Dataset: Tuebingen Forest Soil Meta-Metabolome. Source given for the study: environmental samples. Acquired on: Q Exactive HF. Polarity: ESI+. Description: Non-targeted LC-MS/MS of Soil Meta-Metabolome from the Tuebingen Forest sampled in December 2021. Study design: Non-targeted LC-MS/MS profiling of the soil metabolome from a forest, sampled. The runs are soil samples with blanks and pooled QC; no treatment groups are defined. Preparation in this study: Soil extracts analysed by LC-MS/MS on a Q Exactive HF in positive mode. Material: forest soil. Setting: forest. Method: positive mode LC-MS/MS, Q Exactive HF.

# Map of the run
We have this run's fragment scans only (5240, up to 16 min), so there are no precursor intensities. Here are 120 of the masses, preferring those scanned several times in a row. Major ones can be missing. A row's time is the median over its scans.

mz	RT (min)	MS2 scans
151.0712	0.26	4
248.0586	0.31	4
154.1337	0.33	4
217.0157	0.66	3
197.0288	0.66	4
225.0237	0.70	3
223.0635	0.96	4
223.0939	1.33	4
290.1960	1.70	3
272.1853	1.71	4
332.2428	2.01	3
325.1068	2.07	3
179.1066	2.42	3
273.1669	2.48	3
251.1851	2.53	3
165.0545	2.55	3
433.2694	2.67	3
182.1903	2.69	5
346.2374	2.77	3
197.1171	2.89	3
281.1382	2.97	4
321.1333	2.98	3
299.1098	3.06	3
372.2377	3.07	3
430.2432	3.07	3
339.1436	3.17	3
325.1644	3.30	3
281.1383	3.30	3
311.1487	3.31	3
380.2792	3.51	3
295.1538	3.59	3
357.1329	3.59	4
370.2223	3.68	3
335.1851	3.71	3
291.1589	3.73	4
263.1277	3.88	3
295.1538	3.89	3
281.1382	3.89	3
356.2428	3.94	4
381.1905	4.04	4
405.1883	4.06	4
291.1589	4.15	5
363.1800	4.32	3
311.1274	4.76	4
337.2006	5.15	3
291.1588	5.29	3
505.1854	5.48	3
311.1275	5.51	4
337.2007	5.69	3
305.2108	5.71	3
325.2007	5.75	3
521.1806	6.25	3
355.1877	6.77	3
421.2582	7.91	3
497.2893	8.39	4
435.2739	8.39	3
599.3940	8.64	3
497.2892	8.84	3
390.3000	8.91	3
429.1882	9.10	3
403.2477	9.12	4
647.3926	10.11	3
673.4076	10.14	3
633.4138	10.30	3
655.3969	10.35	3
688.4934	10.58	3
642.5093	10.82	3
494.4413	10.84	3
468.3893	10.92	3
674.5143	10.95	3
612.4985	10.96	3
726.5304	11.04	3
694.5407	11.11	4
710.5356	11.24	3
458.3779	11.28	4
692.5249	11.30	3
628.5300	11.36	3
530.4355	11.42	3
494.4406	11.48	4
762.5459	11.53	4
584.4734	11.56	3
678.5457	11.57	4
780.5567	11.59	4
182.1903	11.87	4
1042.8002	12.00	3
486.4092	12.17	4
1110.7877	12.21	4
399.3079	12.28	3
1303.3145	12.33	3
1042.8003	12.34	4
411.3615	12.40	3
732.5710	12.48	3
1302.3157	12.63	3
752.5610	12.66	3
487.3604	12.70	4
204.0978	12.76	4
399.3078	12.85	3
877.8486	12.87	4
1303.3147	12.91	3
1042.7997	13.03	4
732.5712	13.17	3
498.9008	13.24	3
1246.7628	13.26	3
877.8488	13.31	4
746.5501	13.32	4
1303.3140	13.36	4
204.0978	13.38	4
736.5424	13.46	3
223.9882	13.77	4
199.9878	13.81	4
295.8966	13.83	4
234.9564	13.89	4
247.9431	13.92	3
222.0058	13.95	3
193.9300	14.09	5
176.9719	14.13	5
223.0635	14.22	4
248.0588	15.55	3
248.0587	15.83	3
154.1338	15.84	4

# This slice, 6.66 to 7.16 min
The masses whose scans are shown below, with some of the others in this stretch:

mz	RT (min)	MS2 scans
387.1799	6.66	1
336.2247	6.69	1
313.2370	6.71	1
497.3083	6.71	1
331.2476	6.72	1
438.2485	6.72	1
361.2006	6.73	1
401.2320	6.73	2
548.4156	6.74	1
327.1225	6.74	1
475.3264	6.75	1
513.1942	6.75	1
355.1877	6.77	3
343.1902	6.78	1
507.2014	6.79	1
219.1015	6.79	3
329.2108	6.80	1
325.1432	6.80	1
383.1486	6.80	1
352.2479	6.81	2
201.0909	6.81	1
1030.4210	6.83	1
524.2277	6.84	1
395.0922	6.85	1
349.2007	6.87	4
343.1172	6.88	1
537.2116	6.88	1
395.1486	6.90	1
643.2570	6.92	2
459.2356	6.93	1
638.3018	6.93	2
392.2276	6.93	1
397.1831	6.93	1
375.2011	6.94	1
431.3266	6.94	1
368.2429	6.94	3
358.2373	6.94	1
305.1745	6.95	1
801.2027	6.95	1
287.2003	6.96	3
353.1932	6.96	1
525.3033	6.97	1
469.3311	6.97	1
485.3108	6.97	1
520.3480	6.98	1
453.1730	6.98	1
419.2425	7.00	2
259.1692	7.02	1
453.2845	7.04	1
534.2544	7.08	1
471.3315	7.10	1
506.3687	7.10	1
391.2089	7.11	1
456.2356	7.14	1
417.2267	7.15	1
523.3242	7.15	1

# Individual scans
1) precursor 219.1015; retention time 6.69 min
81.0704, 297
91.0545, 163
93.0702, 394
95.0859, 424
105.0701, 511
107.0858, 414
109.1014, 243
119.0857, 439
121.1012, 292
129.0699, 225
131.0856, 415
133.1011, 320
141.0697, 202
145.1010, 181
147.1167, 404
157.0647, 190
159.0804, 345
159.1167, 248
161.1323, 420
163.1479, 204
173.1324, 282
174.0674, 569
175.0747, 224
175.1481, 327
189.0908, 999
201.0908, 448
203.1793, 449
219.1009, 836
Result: Composition C13H15O3+; not identified further.
Assigned peaks:
- 81.0704 = C6H9+
- 91.0545 = C7H7+
- 93.0702 = C7H9+
- 95.0859 = C7H11+
- 105.0701 = C8H9+
- 107.0858 = C8H11+
- 119.0857 = C9H11+
- 129.0699 = C10H9+
- 141.0697 = C11H9+
- 157.0647 = C11H9O+
- 159.0804 = C11H11O+
- 174.0674 = C11H10O2+•
- 175.0747 = C11H11O2+
- 189.0908 = C12H13O2+
- 201.0908 = C13H13O2+
- 219.1009 = C13H15O3+ precursor

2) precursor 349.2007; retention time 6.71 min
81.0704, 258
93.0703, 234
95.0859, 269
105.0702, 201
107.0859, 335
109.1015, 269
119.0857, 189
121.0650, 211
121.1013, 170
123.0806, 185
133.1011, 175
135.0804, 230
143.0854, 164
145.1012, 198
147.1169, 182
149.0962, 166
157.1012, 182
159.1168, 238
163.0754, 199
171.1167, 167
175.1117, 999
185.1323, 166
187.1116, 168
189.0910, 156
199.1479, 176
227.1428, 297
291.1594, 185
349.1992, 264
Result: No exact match. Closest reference: 5-[5-(acetyloxymethyl)-1,2,4a-trimethyl-7-oxo-3,4,8,8a-tetrahydro-2H-naphthalen-1-yl]-3-methylpentanoic acid, CC(=O)OCC1=CC(=O)CC2C1(C)CCC(C)C2(C)CCC(C)CC(=O)O ([M+H]+ 379.2479), shifted by -30.0470 (-C2H6). Ion C20H29O5+, neutral C20H28O5. Treat the relationship as a lead only.
Assigned peaks:
- 81.0704 = C6H9+
- 93.0703 = C7H9+
- 95.0859 = C7H11+
- 105.0702 = C8H9+
- 107.0859 = C8H11+
- 109.1015 = C8H13+
- 119.0857 = C9H11+
- 121.0650 = C8H9O+
- 123.0806 = C8H11O+
- 135.0804 = C9H11O+
- 143.0854 = C11H11+
- 175.1117 = C12H15O+
- 185.1323 = C14H17+
- 199.1479 = C15H19+
- 227.1428 = C16H19O+
- 349.1992 = C20H29O5+ precursor

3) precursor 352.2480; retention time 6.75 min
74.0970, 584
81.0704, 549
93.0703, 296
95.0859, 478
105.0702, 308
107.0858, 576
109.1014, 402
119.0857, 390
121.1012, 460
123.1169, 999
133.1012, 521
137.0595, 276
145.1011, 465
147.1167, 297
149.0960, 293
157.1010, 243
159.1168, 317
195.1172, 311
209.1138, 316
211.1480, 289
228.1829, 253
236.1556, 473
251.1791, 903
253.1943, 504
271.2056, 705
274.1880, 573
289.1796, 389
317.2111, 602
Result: Composition C20H34NO4+; not identified further.
Assigned peaks:
- 81.0704 = C6H9+
- 93.0703 = C7H9+
- 95.0859 = C7H11+
- 105.0702 = C8H9+
- 107.0858 = C8H11+
- 109.1014 = C8H13+
- 119.0857 = C9H11+
- 123.1169 = C9H15+
- 137.0595 = C8H9O2+
- 236.1556 = C18H20+•
- 251.1791 = C19H23+
- 271.2056 = C19H27O+
- 289.1796 = C18H25O3+
- 317.2111 = C20H29O3+

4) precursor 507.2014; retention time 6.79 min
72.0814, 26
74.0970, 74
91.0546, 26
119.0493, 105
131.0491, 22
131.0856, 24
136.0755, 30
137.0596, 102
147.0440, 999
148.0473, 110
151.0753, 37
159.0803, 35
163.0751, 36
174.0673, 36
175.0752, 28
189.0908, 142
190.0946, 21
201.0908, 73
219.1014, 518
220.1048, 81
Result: Neutral formula C29H30O8 ([M+H]+); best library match Lariciresinol p-coumarate, SMILES O(C)c1cc(C2OCC(Cc3ccc(O)c(OC)c3)C2COC(=O)C=Cc2ccc(O)cc2)ccc1O. Class: Lignans, neolignans and related compounds > Furanoid lignans.
Assigned peaks:
- 91.0546 = C7H7+ benzyl/tropylium
- 119.0493 = C8H7O+ (*C=Cc1ccc(O)cc1)
- 131.0491 = C9H7O+
- 137.0596 = C8H9O2+ (*Cc1ccc(O)c(OC)c1)
- 147.0440 = C9H7O2+ coumaroyl acylium
- 151.0753 = C9H11O2+
- 159.0803 = C11H11O+
- 163.0751 = C10H11O2+
- 189.0908 = C12H13O2+
- 201.0908 = C13H13O2+
- 219.1014 = C13H15O3+

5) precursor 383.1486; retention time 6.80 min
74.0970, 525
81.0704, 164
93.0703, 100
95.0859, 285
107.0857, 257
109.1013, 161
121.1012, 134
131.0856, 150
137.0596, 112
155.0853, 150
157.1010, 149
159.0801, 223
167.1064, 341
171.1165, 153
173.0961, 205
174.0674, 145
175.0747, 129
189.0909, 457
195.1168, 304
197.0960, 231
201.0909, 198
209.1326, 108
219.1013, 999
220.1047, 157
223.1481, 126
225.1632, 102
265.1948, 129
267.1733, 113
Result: Ion formula probably C22H23O6+. Another ion of the same compound would help confirm this.
Assigned peaks:
- 81.0704 = C6H9+
- 93.0703 = C7H9+
- 95.0859 = C7H11+
- 107.0857 = C8H11+
- 109.1013 = C8H13+
- 137.0596 = C8H9O2+
- 155.0853 = C12H11+
- 159.0801 = C11H11O+
- 167.1064 = C10H15O2+
- 173.0961 = C12H13O+
- 174.0674 = C11H10O2+•
- 175.0747 = C11H11O2+
- 189.0909 = C12H13O2+
- 195.1168 = C15H15+
- 197.0960 = C14H13O+
- 201.0909 = C13H13O2+
- 209.1326 = C16H17+
- 219.1013 = C13H15O3+
- 223.1481 = C17H19+

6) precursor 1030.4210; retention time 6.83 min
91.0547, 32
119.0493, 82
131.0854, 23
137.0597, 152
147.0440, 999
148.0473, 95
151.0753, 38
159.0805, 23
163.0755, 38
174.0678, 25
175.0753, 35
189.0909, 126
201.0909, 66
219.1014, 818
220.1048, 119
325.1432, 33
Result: Elutes with scan 4, and together they fit one molecule, C29H30O8, as [M+H]+ there and [2M+NH4]+ here. [2M+NH4]+ of C29H30O8; probably Lariciresinol p-coumarate, COc1cc(CC2COC(c3ccc(O)c(OC)c3)C2COC(=O)C=Cc2ccc(O)cc2)ccc1O or a near isomer. Another ion of the same compound would help confirm this.
Assigned peaks:
- 119.0493 = C8H7O+
- 137.0597 = C8H9O2+
- 147.0440 = C9H7O2+
- 189.0909 = C12H13O2+
- 201.0909 = C13H13O2+
- 219.1014 = C13H15O3+

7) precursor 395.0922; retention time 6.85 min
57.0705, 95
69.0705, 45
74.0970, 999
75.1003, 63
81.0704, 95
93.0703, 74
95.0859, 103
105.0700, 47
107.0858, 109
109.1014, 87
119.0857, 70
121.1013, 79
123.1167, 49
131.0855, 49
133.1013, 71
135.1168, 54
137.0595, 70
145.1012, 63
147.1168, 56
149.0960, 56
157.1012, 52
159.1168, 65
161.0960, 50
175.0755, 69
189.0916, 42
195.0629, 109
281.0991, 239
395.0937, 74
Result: Fragments with one fitting formula: 161.0960 C11H13O+, 119.0857 C9H11+, 109.1014 C8H13+, 107.0858 C8H11+, 95.0859 C7H11+, 93.0703 C7H9+, 81.0704 C6H9+. No confident formula. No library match.

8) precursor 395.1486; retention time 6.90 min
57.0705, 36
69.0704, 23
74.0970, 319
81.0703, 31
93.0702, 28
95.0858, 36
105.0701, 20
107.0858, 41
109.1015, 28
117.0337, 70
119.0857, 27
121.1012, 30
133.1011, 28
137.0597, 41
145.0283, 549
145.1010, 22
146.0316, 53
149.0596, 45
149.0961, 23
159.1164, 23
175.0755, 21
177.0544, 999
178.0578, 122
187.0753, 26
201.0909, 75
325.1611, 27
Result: C23H23O6+; most likely C23H22O6 as [M+H]+. No structure assigned. Class: Cinnamic acids and derivatives.
Assigned peaks:
- 107.0858 = C8H11+
- 117.0337 = C8H5O+
- 137.0597 = C8H9O2+
- 145.0283 = C9H5O2+
- 149.0596 = C9H9O2+
- 177.0544 = C10H9O3+
- 201.0909 = C13H13O2+

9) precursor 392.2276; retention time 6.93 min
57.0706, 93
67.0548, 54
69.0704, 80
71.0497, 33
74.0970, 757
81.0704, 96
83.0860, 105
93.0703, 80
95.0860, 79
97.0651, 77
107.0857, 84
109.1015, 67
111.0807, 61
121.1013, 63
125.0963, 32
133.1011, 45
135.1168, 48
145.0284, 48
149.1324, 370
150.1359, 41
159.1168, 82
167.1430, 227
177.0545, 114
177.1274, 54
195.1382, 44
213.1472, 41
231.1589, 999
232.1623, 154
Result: Fragments with one fitting formula: 167.1430 C11H19O+, 149.1324 C11H17+, 111.0807 C7H11O+, 109.1015 C8H13+, 107.0857 C8H11+, 97.0651 C6H9O+, 95.0860 C7H11+, 93.0703 C7H9+, 83.0860 C6H11+, 81.0704 C6H9+. No confident formula. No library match.

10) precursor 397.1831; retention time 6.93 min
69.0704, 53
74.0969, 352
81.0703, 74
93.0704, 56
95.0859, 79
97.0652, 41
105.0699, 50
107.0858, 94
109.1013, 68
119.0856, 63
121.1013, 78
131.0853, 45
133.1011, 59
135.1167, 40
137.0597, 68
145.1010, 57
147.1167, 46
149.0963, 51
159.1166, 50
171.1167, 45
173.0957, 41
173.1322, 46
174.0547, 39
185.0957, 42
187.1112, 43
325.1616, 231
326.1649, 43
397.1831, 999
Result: Ion formula probably C18H30NaO8+. The call may need more than this one scan.
Assigned peaks:
- 69.0704 = C5H9+
- 81.0703 = C6H9+
- 93.0704 = C7H9+
- 95.0859 = C7H11+
- 97.0652 = C6H9O+
- 105.0699 = C8H9+
- 107.0858 = C8H11+
- 109.1013 = C8H13+
- 119.0856 = C9H11+
- 137.0597 = C8H9O2+
- 173.0957 = C12H13O+
- 185.0957 = C13H13O+
- 187.1112 = C13H15O+
- 325.1616 = C15H26NaO6+
- 397.1831 = C18H30NaO8+ precursor

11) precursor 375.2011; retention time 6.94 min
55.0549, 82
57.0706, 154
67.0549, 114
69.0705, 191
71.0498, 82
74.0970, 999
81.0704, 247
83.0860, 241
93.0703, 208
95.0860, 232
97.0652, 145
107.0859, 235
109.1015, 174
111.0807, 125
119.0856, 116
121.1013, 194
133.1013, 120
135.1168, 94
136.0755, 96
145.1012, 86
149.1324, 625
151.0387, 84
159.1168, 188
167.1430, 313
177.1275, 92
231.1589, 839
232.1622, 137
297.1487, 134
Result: Ion formula probably C18H31O8+.
Assigned peaks:
- 55.0549 = C4H7+
- 57.0706 = C4H9+
- 67.0549 = C5H7+
- 69.0705 = C5H9+
- 71.0498 = C4H7O+
- 81.0704 = C6H9+
- 83.0860 = C6H11+
- 93.0703 = C7H9+
- 95.0860 = C7H11+
- 97.0652 = C6H9O+
- 107.0859 = C8H11+
- 109.1015 = C8H13+
- 111.0807 = C7H11O+
- 119.0856 = C9H11+
- 149.1324 = C11H17+
- 151.0387 = C8H7O3+
- 167.1430 = C11H19O+
- 177.1275 = C12H17O+
- 231.1589 = C12H23O4+

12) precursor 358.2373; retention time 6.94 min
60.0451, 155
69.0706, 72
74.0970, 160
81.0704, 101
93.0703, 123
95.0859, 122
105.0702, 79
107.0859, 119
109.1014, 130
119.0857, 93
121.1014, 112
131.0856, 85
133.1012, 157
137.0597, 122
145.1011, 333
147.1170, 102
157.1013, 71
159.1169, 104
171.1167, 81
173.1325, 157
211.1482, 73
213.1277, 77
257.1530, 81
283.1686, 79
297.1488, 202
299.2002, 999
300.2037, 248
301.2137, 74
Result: Ion formula probably C22H32NO3+.
Assigned peaks:
- 60.0451 = C2H6NO+
- 69.0706 = C5H9+
- 74.0970 = C4H12N+
- 81.0704 = C6H9+
- 93.0703 = C7H9+
- 95.0859 = C7H11+
- 105.0702 = C8H9+
- 107.0859 = C8H11+
- 109.1014 = C8H13+
- 119.0857 = C9H11+
- 137.0597 = C8H9O2+
- 211.1482 = C16H19+
- 213.1277 = C15H17O+
- 257.1530 = C17H21O2+
- 283.1686 = C19H23O2+
- 299.2002 = C20H27O2+

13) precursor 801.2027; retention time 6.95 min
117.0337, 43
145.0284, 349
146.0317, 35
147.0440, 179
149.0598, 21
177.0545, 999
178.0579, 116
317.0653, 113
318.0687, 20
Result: Tentatively COc1cc(C=CC(=O)OCC2OC(Oc3c(-c4ccc(O)c(OC)c4)oc4cc(O)cc(O)c4c3=O)C(O)C(OC(=O)C=Cc3ccc(O)cc3)C2O)ccc1O or a related isomer (C41H36O17, [M+H]+). Class: Flavonoids.
Assigned peaks:
- 117.0337 = C8H5O+
- 145.0284 = C9H5O2+
- 147.0440 = C9H7O2+
- 177.0545 = C10H9O3+
- 317.0653 = C16H13O7+
Chance of each structure for C41H36O17 [M+H]+:
- COc1cc(C=CC(=O)OCC2OC(Oc3c(-c4ccc(O)c(OC)c4)oc4cc(O)cc(O)c4c3=O)C(O)C(OC(=O)C=Cc3ccc(O)cc3)C2O)ccc1O, p=25%
- something else, p=75%

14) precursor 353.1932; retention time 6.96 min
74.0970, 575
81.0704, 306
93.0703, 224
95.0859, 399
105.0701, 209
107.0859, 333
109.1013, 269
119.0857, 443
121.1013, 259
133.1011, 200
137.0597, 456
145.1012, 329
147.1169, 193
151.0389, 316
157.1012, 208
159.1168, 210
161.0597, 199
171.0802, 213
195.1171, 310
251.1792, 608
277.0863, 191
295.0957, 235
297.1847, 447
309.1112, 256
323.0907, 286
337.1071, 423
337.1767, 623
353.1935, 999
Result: Fragments with one fitting formula: 171.0802 C12H11O+, 151.0389 C8H7O3+, 137.0597 C8H9O2+, 119.0857 C9H11+, 109.1013 C8H13+, 107.0859 C8H11+, 105.0701 C8H9+, 95.0859 C7H11+, 93.0703 C7H9+, 81.0704 C6H9+. No confident formula. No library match.

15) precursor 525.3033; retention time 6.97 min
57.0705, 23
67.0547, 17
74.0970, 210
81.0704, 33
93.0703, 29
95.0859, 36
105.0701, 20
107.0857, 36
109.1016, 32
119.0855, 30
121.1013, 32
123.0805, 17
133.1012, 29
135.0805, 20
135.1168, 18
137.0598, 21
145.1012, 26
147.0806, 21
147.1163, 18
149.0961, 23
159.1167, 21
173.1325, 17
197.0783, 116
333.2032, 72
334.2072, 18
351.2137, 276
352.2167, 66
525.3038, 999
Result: Fragments with one fitting formula: 137.0598 C8H9O2+, 135.0805 C9H11O+, 123.0805 C8H11O+, 119.0855 C9H11+, 109.1016 C8H13+, 107.0857 C8H11+, 105.0701 C8H9+, 95.0859 C7H11+, 93.0703 C7H9+, 81.0704 C6H9+, 67.0547 C5H7+. No confident formula. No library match.

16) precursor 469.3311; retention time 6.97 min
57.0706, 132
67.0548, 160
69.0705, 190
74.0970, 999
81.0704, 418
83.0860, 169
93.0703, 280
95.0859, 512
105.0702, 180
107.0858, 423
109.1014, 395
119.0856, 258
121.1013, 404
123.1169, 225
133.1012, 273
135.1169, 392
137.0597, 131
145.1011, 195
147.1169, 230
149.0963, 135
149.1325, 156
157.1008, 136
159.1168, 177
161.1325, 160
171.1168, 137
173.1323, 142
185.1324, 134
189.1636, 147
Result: Composition C30H45O4+; not identified further. Class: Prenol lipids.
Assigned peaks:
- 57.0706 = C4H9+
- 67.0548 = C5H7+
- 69.0705 = C5H9+
- 81.0704 = C6H9+
- 83.0860 = C6H11+
- 93.0703 = C7H9+
- 95.0859 = C7H11+
- 105.0702 = C8H9+
- 107.0858 = C8H11+
- 109.1014 = C8H13+
- 119.0856 = C9H11+
- 123.1169 = C9H15+
- 137.0597 = C8H9O2+
- 149.1325 = C11H17+
- 161.1325 = C12H17+
- 185.1324 = C14H17+
- 189.1636 = C14H21+

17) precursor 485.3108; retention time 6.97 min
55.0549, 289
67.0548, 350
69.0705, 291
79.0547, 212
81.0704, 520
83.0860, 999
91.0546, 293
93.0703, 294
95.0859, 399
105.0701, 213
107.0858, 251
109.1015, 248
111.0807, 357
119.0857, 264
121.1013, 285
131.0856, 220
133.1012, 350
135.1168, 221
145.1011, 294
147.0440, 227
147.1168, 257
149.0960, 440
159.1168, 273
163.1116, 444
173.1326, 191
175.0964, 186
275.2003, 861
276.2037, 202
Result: C26H45O8+; most likely C26H44O8 as [M+H]+. No structure assigned.
Assigned peaks:
- 55.0549 = C4H7+
- 67.0548 = C5H7+
- 69.0705 = C5H9+
- 79.0547 = C6H7+
- 81.0704 = C6H9+
- 83.0860 = C6H11+
- 91.0546 = C7H7+
- 93.0703 = C7H9+
- 95.0859 = C7H11+
- 105.0701 = C8H9+
- 107.0858 = C8H11+
- 109.1015 = C8H13+
- 111.0807 = C7H11O+
- 119.0857 = C9H11+
- 147.0440 = C9H7O2+
- 163.1116 = C11H15O+
- 175.0964 = C8H15O4+
- 275.2003 = C18H27O2+

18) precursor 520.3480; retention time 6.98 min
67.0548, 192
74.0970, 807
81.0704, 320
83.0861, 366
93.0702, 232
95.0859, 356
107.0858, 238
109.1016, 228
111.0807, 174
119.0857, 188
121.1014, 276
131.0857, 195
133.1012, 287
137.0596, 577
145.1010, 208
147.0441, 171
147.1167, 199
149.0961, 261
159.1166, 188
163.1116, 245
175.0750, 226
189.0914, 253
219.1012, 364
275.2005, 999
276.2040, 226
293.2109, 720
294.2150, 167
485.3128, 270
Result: Mass differences fit H2O + NH3 to 485.3128. Fragments with one fitting formula: 163.1116 C11H15O+, 119.0857 C9H11+, 111.0807 C7H11O+, 109.1016 C8H13+, 107.0858 C8H11+, 95.0859 C7H11+, 93.0702 C7H9+, 83.0861 C6H11+. No confident formula. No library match.

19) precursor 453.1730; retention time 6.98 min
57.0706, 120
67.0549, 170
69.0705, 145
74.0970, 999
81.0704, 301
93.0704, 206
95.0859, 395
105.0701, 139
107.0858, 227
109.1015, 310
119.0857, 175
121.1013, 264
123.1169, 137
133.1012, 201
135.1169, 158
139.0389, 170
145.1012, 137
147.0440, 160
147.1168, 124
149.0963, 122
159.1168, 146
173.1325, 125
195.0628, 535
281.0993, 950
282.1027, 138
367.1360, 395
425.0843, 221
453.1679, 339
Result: C20H30NaO10+; most likely C20H30O10 as [M+Na]+. No structure assigned.
Assigned peaks:
- 57.0706 = C4H9+
- 67.0549 = C5H7+
- 69.0705 = C5H9+
- 81.0704 = C6H9+
- 93.0704 = C7H9+
- 95.0859 = C7H11+
- 105.0701 = C8H9+
- 107.0858 = C8H11+
- 109.1015 = C8H13+
- 119.0857 = C9H11+
- 123.1169 = C9H15+
- 139.0389 = C7H7O3+
- 147.0440 = C9H7O2+
- 195.0628 = C8H12NaO4+
- 281.0993 = C12H18NaO6+
- 367.1360 = C16H24NaO8+
Chance of each structure for C20H30O10 [M+Na]+:
- CC1CC(=O)OC(C)CC(=O)OC(C)CC(=O)OC(C)CC(=O)OC(C)CC(=O)O1, p=28%
- CCC1OC(=O)C(CC)OC(=O)C(CC)OC(=O)C(CC)OC(=O)C(CC)OC1=O, p=10%
- something else, p=62%

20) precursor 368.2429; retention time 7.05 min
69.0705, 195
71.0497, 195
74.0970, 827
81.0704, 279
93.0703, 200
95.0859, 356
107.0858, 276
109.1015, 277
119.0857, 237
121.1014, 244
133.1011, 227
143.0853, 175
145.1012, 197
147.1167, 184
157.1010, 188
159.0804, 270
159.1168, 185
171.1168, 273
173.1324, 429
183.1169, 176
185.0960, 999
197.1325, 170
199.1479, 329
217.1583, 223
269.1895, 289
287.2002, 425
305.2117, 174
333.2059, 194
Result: Composition C20H34NO5+; not identified further.
Assigned peaks:
- 69.0705 = C5H9+
- 71.0497 = C4H7O+
- 81.0704 = C6H9+
- 93.0703 = C7H9+
- 95.0859 = C7H11+
- 107.0858 = C8H11+
- 109.1015 = C8H13+
- 119.0857 = C9H11+
- 143.0853 = C11H11+
- 159.0804 = C11H11O+
- 183.1169 = C14H15+
- 185.0960 = C13H13O+
- 197.1325 = C15H17+
- 199.1479 = C15H19+
- 217.1583 = C15H21O+
- 269.1895 = C19H25O+
- 287.2002 = C19H27O2+
- 305.2117 = C19H29O3+
- 333.2059 = C20H29O4+

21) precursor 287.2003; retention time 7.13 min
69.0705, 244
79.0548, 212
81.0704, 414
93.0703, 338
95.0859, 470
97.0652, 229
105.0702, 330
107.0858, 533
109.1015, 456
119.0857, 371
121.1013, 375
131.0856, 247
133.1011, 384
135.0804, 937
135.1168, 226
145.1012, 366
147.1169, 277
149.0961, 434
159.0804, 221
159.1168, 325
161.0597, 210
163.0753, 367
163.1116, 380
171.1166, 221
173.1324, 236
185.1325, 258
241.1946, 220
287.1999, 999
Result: Composition C19H27O2+; not identified further.
Assigned peaks:
- 69.0705 = C5H9+
- 79.0548 = C6H7+
- 81.0704 = C6H9+
- 93.0703 = C7H9+
- 95.0859 = C7H11+
- 97.0652 = C6H9O+
- 105.0702 = C8H9+
- 107.0858 = C8H11+
- 109.1015 = C8H13+
- 119.0857 = C9H11+
- 135.0804 = C9H11O+
- 159.0804 = C11H11O+
- 161.0597 = C10H9O2+
- 163.0753 = C10H11O2+
- 163.1116 = C11H15O+
- 185.1325 = C14H17+
- 241.1946 = C18H25+
- 287.1999 = C19H27O2+ precursor

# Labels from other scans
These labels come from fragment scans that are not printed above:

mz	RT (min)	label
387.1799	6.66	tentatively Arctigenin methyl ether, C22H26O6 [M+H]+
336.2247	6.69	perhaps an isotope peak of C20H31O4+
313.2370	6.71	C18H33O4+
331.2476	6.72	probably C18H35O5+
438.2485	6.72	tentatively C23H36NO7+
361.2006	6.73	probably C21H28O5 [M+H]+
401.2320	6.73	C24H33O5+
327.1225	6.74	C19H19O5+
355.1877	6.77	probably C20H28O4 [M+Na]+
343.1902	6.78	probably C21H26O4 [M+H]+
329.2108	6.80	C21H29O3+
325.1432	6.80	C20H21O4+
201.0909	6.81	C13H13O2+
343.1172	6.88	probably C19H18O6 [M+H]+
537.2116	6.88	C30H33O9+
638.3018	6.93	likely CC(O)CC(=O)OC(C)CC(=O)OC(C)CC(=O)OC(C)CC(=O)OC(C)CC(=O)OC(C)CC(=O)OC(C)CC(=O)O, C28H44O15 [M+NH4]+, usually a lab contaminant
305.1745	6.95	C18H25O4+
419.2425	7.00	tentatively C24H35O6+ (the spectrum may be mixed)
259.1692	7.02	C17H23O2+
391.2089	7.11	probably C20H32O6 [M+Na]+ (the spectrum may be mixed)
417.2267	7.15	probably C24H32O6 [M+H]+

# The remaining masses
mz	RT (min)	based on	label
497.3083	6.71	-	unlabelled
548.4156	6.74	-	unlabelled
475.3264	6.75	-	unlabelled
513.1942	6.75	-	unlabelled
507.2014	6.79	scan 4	putatively Lariciresinol p-coumarate, C29H30O8 [M+H]+
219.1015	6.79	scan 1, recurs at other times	C13H15O3+ (perhaps background, or a peak's tail)
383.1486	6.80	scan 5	tentatively C22H23O6+
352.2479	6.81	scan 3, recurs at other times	C20H34NO4+ (perhaps background, or a peak's tail)
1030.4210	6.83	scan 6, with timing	probably [2M+NH4]+ of the molecule that gives 507.2014 (putatively Lariciresinol p-coumarate)
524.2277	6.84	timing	probably [M+NH4]+ of the molecule that gives 507.2014 (putatively Lariciresinol p-coumarate)
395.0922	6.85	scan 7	unlabelled
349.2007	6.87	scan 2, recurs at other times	probably C20H28O5 [M+H]+ (perhaps background, or a peak's tail)
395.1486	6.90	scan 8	probably C23H22O6 [M+H]+
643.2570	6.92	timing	probably [M+Na]+ of the molecule that gives 638.3018 (C28H44O15), usually a lab contaminant
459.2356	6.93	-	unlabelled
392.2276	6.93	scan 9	unlabelled
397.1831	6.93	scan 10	tentatively C18H30NaO8+
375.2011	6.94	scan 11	tentatively C18H31O8+
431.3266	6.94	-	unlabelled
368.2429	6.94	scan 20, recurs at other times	C20H34NO5+ (perhaps background, or a peak's tail)
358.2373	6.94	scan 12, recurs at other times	tentatively C22H32NO3+ (perhaps background, or a peak's tail)
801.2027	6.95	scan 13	tentatively COc1cc(C=CC(=O)OCC2OC(Oc3c(-c4ccc(O)c(OC)c4)oc4cc(O)cc(O)c4c3=O)C(O)C(OC(=O)C=Cc3ccc(O)cc3)C2O)ccc1O or an isomer, C41H36O17 [M+H]+
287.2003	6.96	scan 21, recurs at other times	C19H27O2+ (perhaps background, or a peak's tail)
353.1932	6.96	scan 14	unlabelled
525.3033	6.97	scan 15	unlabelled
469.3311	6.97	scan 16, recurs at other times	C30H45O4+ (perhaps background, or a peak's tail)
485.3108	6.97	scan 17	probably C26H44O8 [M+H]+
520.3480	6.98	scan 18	unlabelled
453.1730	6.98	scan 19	probably C20H30O10 [M+Na]+
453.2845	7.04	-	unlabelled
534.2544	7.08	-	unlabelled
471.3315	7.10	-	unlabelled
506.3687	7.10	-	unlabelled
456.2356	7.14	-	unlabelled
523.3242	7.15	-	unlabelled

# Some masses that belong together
- At 6.79 min, 3 masses probably come from one molecule, putatively Lariciresinol p-coumarate (C29H30O8): 507.2014 [M+H]+, 524.2277 [M+NH4]+ and 1030.4210 [2M+NH4]+.
- At 6.93 min, 2 masses probably come from one molecule, likely CC(O)CC(=O)OC(C)CC(=O)OC(C)CC(=O)OC(C)CC(=O)OC(C)CC(=O)OC(C)CC(=O)OC(C)CC(=O)O (C28H44O15), usually a lab contaminant: 638.3018 [M+NH4]+ and 643.2570 [M+Na]+.